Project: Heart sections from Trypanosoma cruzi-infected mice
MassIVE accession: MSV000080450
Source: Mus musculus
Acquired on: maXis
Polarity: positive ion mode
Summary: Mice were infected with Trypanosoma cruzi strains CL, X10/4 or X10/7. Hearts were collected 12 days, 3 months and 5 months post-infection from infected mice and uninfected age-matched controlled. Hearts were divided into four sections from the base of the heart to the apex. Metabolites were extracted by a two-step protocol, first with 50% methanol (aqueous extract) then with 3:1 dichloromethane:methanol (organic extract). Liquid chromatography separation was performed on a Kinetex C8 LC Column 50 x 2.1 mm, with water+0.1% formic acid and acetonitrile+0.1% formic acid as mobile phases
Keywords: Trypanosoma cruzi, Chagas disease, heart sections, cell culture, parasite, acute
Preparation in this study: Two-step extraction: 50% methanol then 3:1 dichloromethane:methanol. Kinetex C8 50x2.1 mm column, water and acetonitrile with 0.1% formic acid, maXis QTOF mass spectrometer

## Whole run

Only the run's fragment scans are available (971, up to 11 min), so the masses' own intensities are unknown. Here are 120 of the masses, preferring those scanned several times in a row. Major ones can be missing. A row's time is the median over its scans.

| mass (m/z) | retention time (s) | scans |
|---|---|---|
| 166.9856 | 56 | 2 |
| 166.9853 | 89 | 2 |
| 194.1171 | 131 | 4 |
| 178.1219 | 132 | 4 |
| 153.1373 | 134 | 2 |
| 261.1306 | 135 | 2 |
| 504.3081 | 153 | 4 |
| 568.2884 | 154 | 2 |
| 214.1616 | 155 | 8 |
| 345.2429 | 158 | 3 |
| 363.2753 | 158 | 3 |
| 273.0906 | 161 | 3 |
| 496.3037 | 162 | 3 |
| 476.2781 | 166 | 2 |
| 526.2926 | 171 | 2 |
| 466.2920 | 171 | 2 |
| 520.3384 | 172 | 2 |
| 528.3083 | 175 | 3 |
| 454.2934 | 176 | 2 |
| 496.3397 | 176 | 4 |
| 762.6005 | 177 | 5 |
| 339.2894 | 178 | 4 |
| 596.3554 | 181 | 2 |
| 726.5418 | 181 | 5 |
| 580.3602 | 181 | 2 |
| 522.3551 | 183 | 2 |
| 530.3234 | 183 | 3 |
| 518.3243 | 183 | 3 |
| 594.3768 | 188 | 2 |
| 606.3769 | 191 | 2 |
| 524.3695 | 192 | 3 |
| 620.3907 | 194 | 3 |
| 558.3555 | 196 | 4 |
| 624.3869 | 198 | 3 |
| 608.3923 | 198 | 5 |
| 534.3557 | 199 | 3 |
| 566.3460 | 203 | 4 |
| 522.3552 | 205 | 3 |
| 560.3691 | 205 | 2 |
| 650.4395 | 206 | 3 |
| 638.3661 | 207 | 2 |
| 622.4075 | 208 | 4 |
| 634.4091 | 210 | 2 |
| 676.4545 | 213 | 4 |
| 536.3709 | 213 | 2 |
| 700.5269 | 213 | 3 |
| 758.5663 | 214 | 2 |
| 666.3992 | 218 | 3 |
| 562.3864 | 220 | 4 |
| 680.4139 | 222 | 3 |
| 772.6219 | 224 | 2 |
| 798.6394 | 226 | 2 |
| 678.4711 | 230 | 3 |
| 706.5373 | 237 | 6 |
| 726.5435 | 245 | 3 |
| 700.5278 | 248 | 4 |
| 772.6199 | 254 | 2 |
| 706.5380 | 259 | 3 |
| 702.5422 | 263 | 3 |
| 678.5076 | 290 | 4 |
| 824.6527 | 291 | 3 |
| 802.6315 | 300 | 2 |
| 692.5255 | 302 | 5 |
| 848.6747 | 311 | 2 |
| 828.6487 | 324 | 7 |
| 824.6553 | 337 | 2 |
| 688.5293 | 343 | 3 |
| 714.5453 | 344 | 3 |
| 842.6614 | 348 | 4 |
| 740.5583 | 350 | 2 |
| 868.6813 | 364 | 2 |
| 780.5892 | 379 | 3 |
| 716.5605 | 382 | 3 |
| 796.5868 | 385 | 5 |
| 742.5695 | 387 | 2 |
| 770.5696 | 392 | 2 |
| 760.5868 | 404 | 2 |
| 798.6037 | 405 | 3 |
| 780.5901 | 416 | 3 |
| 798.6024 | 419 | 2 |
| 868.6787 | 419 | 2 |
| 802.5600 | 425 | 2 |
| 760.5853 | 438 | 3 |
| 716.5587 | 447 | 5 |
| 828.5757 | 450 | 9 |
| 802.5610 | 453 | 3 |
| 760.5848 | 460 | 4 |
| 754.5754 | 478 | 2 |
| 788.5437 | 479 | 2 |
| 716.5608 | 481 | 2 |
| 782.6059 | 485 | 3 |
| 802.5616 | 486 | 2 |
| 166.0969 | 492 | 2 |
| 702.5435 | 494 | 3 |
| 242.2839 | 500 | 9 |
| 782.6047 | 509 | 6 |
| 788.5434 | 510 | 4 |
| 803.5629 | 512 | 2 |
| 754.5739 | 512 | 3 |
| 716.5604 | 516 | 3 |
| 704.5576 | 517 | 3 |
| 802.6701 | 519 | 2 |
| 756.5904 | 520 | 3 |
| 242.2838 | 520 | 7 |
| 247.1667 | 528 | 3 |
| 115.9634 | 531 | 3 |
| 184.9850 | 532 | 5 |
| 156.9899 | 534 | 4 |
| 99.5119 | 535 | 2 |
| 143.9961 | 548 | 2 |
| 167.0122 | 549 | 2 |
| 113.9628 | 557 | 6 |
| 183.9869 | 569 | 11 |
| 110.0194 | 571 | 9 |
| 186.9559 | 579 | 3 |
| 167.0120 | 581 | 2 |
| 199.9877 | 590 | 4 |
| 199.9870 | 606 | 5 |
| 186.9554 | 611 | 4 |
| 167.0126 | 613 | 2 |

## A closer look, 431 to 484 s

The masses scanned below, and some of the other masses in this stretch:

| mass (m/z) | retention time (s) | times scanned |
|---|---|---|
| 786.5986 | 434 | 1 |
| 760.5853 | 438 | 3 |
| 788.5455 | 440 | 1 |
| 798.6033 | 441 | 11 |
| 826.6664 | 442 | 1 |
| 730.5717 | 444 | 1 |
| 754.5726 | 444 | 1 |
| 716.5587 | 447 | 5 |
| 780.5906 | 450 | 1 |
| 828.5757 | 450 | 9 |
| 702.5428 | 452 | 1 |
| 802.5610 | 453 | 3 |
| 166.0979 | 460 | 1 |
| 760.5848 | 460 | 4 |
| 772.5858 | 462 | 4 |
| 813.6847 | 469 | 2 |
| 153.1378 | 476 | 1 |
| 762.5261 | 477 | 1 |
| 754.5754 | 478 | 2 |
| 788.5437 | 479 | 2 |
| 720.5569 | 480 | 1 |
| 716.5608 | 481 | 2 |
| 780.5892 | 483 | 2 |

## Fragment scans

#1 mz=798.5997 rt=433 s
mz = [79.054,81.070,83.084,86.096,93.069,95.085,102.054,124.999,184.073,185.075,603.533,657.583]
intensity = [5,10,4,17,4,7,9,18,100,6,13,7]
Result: Ion formula C45H85NO8P+; adduct and structure open. A better scan would help confirm this. Estimated probability 0.93.
Peaks:
- 79.054 C6H7+
- 81.070 C6H9+
- 83.084 C6H11+
- 86.096 C5H12N+
- 93.069 C7H9+
- 95.085 C7H11+
- 102.054 C4H8NO2+

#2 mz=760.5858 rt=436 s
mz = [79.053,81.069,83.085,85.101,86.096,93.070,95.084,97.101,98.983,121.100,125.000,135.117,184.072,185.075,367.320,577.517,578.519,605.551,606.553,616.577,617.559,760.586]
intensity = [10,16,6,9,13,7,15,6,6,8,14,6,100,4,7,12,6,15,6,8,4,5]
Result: Lipid: PC 34:1 (C42H82NO8P, [M+H]+).
Peaks:
- 79.053 C6H7+
- 81.069 C6H9+
- 83.085 C6H11+
- 85.101 C6H13+
- 86.096 C5H12N+
- 93.070 C7H9+
- 95.084 C7H11+
- 97.101 C7H13+
- 98.983 H4O4P+
- 121.100 C9H13+
- 135.117 C10H15+
- 577.517 C37H69O4+ (C5H14NO4P lost)
- 605.551 C39H73O4+ (C3H10NO4P lost)
- 616.577 C37H79NO3P+ (C5H4O5 lost)
- 617.559 C37H78O4P+ (C5H5NO4 lost)
- 760.586 C42H83NO8P+ (precursor)

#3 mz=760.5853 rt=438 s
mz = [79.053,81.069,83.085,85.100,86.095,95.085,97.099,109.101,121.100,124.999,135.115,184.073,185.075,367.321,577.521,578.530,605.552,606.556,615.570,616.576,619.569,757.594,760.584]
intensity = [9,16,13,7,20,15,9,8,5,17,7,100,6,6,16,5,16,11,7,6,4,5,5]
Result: Level 3: PC 34:1 | C42H82NO8P | [M+H]+.
Peaks:
- 79.053 C6H7+
- 81.069 C6H9+
- 83.085 C6H11+
- 85.100 C6H13+
- 86.095 C5H12N+
- 95.085 C7H11+
- 109.101 C8H13+
- 121.100 C9H13+
- 135.115 C10H15+
- 577.521 C40H67NO+•
- 578.530 C40H68NO+
- 606.556 C35H77NO4P+ (C7H6O4 lost)
- 615.570 C41H75O3+
- 616.576 C37H79NO3P+ (C5H4O5 lost)
- 760.584 C42H83NO8P+ (precursor)

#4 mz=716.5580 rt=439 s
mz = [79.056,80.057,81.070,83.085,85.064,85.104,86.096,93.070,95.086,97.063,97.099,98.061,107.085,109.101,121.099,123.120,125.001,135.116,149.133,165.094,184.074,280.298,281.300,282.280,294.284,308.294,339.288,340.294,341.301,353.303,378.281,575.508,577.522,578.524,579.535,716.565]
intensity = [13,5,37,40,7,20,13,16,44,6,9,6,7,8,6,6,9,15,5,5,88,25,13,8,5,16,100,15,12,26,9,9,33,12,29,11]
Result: Ion formula C40H79NO7P+; adduct and structure open. Estimated probability 0.98.
Peaks:
- 81.070 C6H9+
- 83.085 C6H11+
- 85.064 C5H9O+
- 86.096 C5H12N+
- 93.070 C7H9+
- 95.086 C7H11+
- 97.063 C6H9O+
- 107.085 C8H11+
- 109.101 C8H13+
- 121.099 C9H13+
- 135.116 C10H15+
- 280.298 C19H38N+
- 308.294 C20H38NO+
- 339.288 C21H39O3+
- 341.301 C21H41O3+
- 353.303 C22H41O3+
- 579.535 C37H71O4+ (C3H8NO3P lost)

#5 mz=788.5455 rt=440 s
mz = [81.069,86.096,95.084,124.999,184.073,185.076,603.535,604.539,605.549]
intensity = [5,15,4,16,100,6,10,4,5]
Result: Probably PS 36:2, C42H78NO10P, as [M+H]+. Estimated probability 0.84.
Peaks:
- 81.069 C6H9+
- 86.096 C5H12N+
- 95.084 C7H11+
- 603.535 C39H71O4+ (C3H8NO6P lost)
- 605.549 C39H73O4+ (C3H6NO6P lost)

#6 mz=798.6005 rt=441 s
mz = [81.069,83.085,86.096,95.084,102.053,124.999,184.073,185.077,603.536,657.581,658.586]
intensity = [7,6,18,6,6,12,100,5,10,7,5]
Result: Ion formula C45H85NO8P+; adduct and structure open. Estimated probability 1.00.
Peaks:
- 81.069 C6H9+
- 83.085 C6H11+
- 86.096 C5H12N+
- 95.084 C7H11+
- 657.581 C43H77O4+ (C2H8NO4P lost)
- 658.586 C39H81NO4P+ (C6H4O4 lost)

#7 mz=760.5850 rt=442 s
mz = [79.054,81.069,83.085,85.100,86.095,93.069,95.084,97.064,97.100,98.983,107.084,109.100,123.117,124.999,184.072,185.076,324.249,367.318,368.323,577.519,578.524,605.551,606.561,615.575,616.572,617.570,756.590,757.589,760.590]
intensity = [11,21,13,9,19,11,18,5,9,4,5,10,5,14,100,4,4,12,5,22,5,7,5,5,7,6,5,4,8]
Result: Lipid: PC 34:1 (C42H82NO8P, [M+H]+).
Peaks:
- 79.054 C6H7+
- 81.069 C6H9+
- 83.085 C6H11+
- 85.100 C6H13+
- 86.095 C5H12N+
- 93.069 C7H9+
- 95.084 C7H11+
- 97.064 C6H9O+
- 97.100 C7H13+
- 98.983 H4O4P+
- 107.084 C8H11+
- 109.100 C8H13+
- 123.117 C9H15+
- 324.249 C19H34NO3+
- 367.318 C23H43O3+
- 616.572 C37H79NO3P+ (C5H4O5 lost)

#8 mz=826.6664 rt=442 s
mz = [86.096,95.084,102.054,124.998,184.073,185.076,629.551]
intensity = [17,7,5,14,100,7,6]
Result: [M+H]+ of PC O-40:3, C48H92NO7P (rule-based lipid annotation).
Peaks:
- 86.096 C5H12N+
- 95.084 C7H11+
- 102.054 C4H8NO2+
- 629.551 C41H73O4+

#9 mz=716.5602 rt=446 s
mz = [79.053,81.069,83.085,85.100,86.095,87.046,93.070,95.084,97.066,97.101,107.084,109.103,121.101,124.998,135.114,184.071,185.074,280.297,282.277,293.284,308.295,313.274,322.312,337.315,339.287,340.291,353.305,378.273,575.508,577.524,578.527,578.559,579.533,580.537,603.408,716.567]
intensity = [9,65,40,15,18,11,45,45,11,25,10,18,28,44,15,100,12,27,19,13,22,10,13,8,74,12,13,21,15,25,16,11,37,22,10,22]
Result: ether phosphatidylcholine; PC O-32:2; C40H78NO7P; [M+H]+.
Peaks:
- 79.053 C6H7+
- 81.069 C6H9+
- 83.085 C6H11+
- 85.100 C6H13+
- 86.095 C5H12N+
- 93.070 C7H9+
- 95.084 C7H11+
- 97.101 C7H13+
- 107.084 C8H11+
- 121.101 C9H13+
- 280.297 C19H38N+
- 282.277 C18H36NO+
- 293.284 C20H37O+
- 308.295 C20H38NO+
- 313.274 C22H35N+•
- 339.287 C21H39O3+
- 353.305 C25H39N+•
- 378.273 C19H41NO4P+
- 577.524 C34H74O4P+ (C6H5NO3 lost)
- 578.527 C33H73NO4P+ (C7H6O3 lost)
- 579.533 C37H71O4+ (C3H8NO3P lost)

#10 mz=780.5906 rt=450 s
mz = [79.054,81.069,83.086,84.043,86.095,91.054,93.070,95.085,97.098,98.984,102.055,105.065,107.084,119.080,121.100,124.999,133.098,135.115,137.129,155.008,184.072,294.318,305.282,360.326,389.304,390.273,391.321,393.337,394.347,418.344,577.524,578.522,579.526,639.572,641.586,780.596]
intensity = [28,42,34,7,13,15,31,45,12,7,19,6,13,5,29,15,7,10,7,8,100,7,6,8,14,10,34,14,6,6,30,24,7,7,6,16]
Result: Tentative composition C45H83NO7P+. Estimated probability 0.58.
Peaks:
- 79.054 C6H7+
- 81.069 C6H9+
- 83.086 C6H11+
- 84.043 C4H6NO+
- 86.095 C5H12N+
- 91.054 C7H7+
- 93.070 C7H9+
- 95.085 C7H11+
- 98.984 H4O4P+
- 102.055 C4H8NO2+
- 107.084 C8H11+
- 121.100 C9H13+
- 135.115 C10H15+
- 155.008 C3H8O5P+
- 305.282 C21H37O+
- 360.326 C24H42NO+
- 389.304 C25H41O3+
- 390.273 C20H41NO4P+
- 393.337 C28H43N+•
- 394.347 C28H44N+
- 577.524 C34H74O4P+
- 641.586 C43H77O3+ (C2H6NO4P lost)

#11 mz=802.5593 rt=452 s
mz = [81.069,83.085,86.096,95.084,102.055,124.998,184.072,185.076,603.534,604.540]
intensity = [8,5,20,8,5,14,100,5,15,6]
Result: Fragments with one fitting formula: 102.055 C4H8NO2+, 95.084 C7H11+, 86.096 C5H12N+, 83.085 C6H11+.

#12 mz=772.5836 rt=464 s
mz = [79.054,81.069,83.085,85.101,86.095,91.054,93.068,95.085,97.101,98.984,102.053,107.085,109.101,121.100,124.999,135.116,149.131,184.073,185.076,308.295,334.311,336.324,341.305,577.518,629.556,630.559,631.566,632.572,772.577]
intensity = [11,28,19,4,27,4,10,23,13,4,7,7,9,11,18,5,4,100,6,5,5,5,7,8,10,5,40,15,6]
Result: Tentative composition C43H83NO8P+. A better scan would help confirm this. Estimated probability 0.81.
Peaks:
- 79.054 C6H7+
- 81.069 C6H9+
- 83.085 C6H11+
- 85.101 C6H13+
- 86.095 C5H12N+
- 91.054 C7H7+
- 93.068 C7H9+
- 95.085 C7H11+
- 97.101 C7H13+
- 98.984 H4O4P+
- 102.053 C4H8NO2+
- 107.085 C8H11+
- 109.101 C8H13+
- 121.100 C9H13+
- 135.116 C10H15+
- 149.131 C11H17+
- 334.311 C22H40NO+
- 336.324 C22H42NO+
- 629.556 C38H78O4P+ (C5H5NO4 lost)
- 631.566 C41H75O4+ (C2H8NO4P lost)
- 772.577 C43H83NO8P+ (precursor)

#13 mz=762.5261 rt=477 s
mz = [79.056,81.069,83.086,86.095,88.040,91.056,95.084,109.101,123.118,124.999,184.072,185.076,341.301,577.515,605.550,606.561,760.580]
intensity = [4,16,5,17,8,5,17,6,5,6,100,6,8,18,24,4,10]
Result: Likely formula C40H76NO10P ([M+H]+, ion C40H77NO10P+). Estimated probability 0.98.
Peaks:
- 81.069 C6H9+
- 86.095 C5H12N+
- 88.040 C3H6NO2+
- 95.084 C7H11+
- 109.101 C8H13+
- 341.301 C21H41O3+
- 577.515 C37H69O4+ (C3H8NO6P lost)
- 605.550 C39H73O4+ (CH4NO6P lost)

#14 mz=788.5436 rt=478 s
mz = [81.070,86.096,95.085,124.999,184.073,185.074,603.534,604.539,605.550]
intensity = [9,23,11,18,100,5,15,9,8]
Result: Likely formula C42H78NO10P ([M+H]+, ion C42H79NO10P+). Estimated probability 0.95.
Peaks:
- 81.070 C6H9+
- 86.096 C5H12N+
- 95.085 C7H11+
- 603.534 C39H71O4+ (C3H8NO6P lost)
- 604.539 C35H75NO4P+ (C7H4O6 lost)
- 605.550 C39H73O4+ (C3H6NO6P lost)

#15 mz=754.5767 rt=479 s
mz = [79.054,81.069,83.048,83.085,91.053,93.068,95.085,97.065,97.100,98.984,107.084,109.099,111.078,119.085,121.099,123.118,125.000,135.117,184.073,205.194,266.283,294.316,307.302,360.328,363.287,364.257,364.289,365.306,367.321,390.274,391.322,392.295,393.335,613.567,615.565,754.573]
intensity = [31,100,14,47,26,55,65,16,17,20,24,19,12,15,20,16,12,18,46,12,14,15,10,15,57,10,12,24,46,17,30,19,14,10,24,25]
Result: Likely formula C43H80NO7P ([M+H]+, ion C43H81NO7P+). Estimated probability 0.97. Likely class: Glycerophospholipids.
Peaks:
- 79.054 C6H7+
- 81.069 C6H9+
- 83.048 C5H7O+
- 83.085 C6H11+
- 91.053 C7H7+
- 93.068 C7H9+
- 95.085 C7H11+
- 97.065 C6H9O+
- 97.100 C7H13+
- 98.984 H4O4P+
- 107.084 C8H11+
- 109.099 C8H13+
- 119.085 C9H11+
- 205.194 C15H25+
- 266.283 C18H36N+
- 363.287 C23H39O3+
- 364.257 C18H39NO4P+
- 365.306 C26H39N+•
- 391.322 C28H41N+•
- 392.295 C27H38NO+
- 393.335 C25H45O3+
- 615.565 C41H75O3+ (C2H6NO4P lost)
- 754.573 C43H81NO7P+ (precursor)

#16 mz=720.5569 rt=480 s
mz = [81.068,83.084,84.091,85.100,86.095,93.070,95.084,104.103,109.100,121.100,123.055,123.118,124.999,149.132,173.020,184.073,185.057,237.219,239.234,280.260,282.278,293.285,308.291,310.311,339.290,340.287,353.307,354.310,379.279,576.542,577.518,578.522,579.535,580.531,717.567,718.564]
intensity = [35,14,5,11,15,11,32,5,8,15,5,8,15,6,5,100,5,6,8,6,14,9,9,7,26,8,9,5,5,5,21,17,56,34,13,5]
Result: Tentative composition C39H79NO8P+. Estimated probability 0.84.
Peaks:
- 81.068 C6H9+
- 85.100 C6H13+
- 86.095 C5H12N+
- 93.070 C7H9+
- 95.084 C7H11+
- 109.100 C8H13+
- 121.100 C9H13+
- 149.132 C11H17+
- 173.020 C3H10O6P+
- 185.057 C5H14O5P+
- 237.219 C16H29O+
- 239.234 C16H31O+
- 280.260 C18H34NO+
- 282.278 C18H36NO+
- 308.291 C20H38NO+
- 339.290 C24H37N+•
- 379.279 C23H39O4+
- 576.542 C34H75NO3P+ (C5H4O5 lost)
- 577.518 C37H69O4+
- 578.522 C33H73NO4P+ (C6H6O4 lost)

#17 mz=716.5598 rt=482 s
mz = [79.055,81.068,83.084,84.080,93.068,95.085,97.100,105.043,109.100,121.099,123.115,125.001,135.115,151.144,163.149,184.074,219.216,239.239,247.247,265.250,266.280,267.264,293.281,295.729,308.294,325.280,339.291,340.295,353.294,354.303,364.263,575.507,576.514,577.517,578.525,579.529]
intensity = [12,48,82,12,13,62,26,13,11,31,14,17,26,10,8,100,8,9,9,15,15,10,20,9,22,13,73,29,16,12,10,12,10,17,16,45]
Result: [M+H]+ of PC O-32:2, C40H78NO7P (rule-based lipid annotation). Sum composition; the individual chains are not resolved.
Peaks:
- 81.068 C6H9+
- 83.084 C6H11+
- 84.080 C5H10N+
- 93.068 C7H9+
- 95.085 C7H11+
- 97.100 C7H13+
- 109.100 C8H13+
- 121.099 C9H13+
- 123.115 C9H15+
- 135.115 C10H15+
- 265.250 C18H33O+
- 267.264 C18H35O+
- 293.281 C20H37O+
- 308.294 C20H38NO+
- 339.291 C24H37N+•
- 364.263 C25H34NO+
- 577.517 C37H69O4+ (C3H10NO3P lost)
- 578.525 C33H73NO4P+ (C7H6O3 lost)
- 579.529 C37H71O4+ (C3H8NO3P lost)

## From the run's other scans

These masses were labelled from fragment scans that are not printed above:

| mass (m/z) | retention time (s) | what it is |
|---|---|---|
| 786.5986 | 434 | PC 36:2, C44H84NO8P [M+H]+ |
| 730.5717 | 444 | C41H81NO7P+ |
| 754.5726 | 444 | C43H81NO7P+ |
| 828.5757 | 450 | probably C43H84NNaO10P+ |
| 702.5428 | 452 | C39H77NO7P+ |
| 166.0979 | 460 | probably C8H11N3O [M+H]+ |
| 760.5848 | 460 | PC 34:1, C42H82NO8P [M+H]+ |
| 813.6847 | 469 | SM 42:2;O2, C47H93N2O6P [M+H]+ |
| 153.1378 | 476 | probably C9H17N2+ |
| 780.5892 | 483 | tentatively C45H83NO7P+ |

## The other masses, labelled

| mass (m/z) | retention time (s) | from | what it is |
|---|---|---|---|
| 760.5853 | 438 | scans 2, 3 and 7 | PC 34:1, C42H82NO8P [M+H]+ |
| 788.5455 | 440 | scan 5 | likely PS 36:2, C42H78NO10P [M+H]+ |
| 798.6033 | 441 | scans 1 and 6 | probably C45H85NO8P+ |
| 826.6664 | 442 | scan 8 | PC O-40:3, C48H92NO7P [M+H]+ |
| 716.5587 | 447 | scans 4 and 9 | PC O-32:2, C40H78NO7P [M+H]+ |
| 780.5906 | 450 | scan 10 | tentatively C45H83NO7P+ |
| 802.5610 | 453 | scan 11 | no label |
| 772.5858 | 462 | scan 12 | tentatively C43H83NO8P+ |
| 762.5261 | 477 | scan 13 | probably C40H76NO10P [M+H]+ |
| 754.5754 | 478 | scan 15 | probably C43H80NO7P [M+H]+ |
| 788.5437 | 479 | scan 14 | probably C42H78NO10P [M+H]+ |
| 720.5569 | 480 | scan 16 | tentatively C39H79NO8P+ |
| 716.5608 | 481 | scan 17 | PC O-32:2, C40H78NO7P [M+H]+ |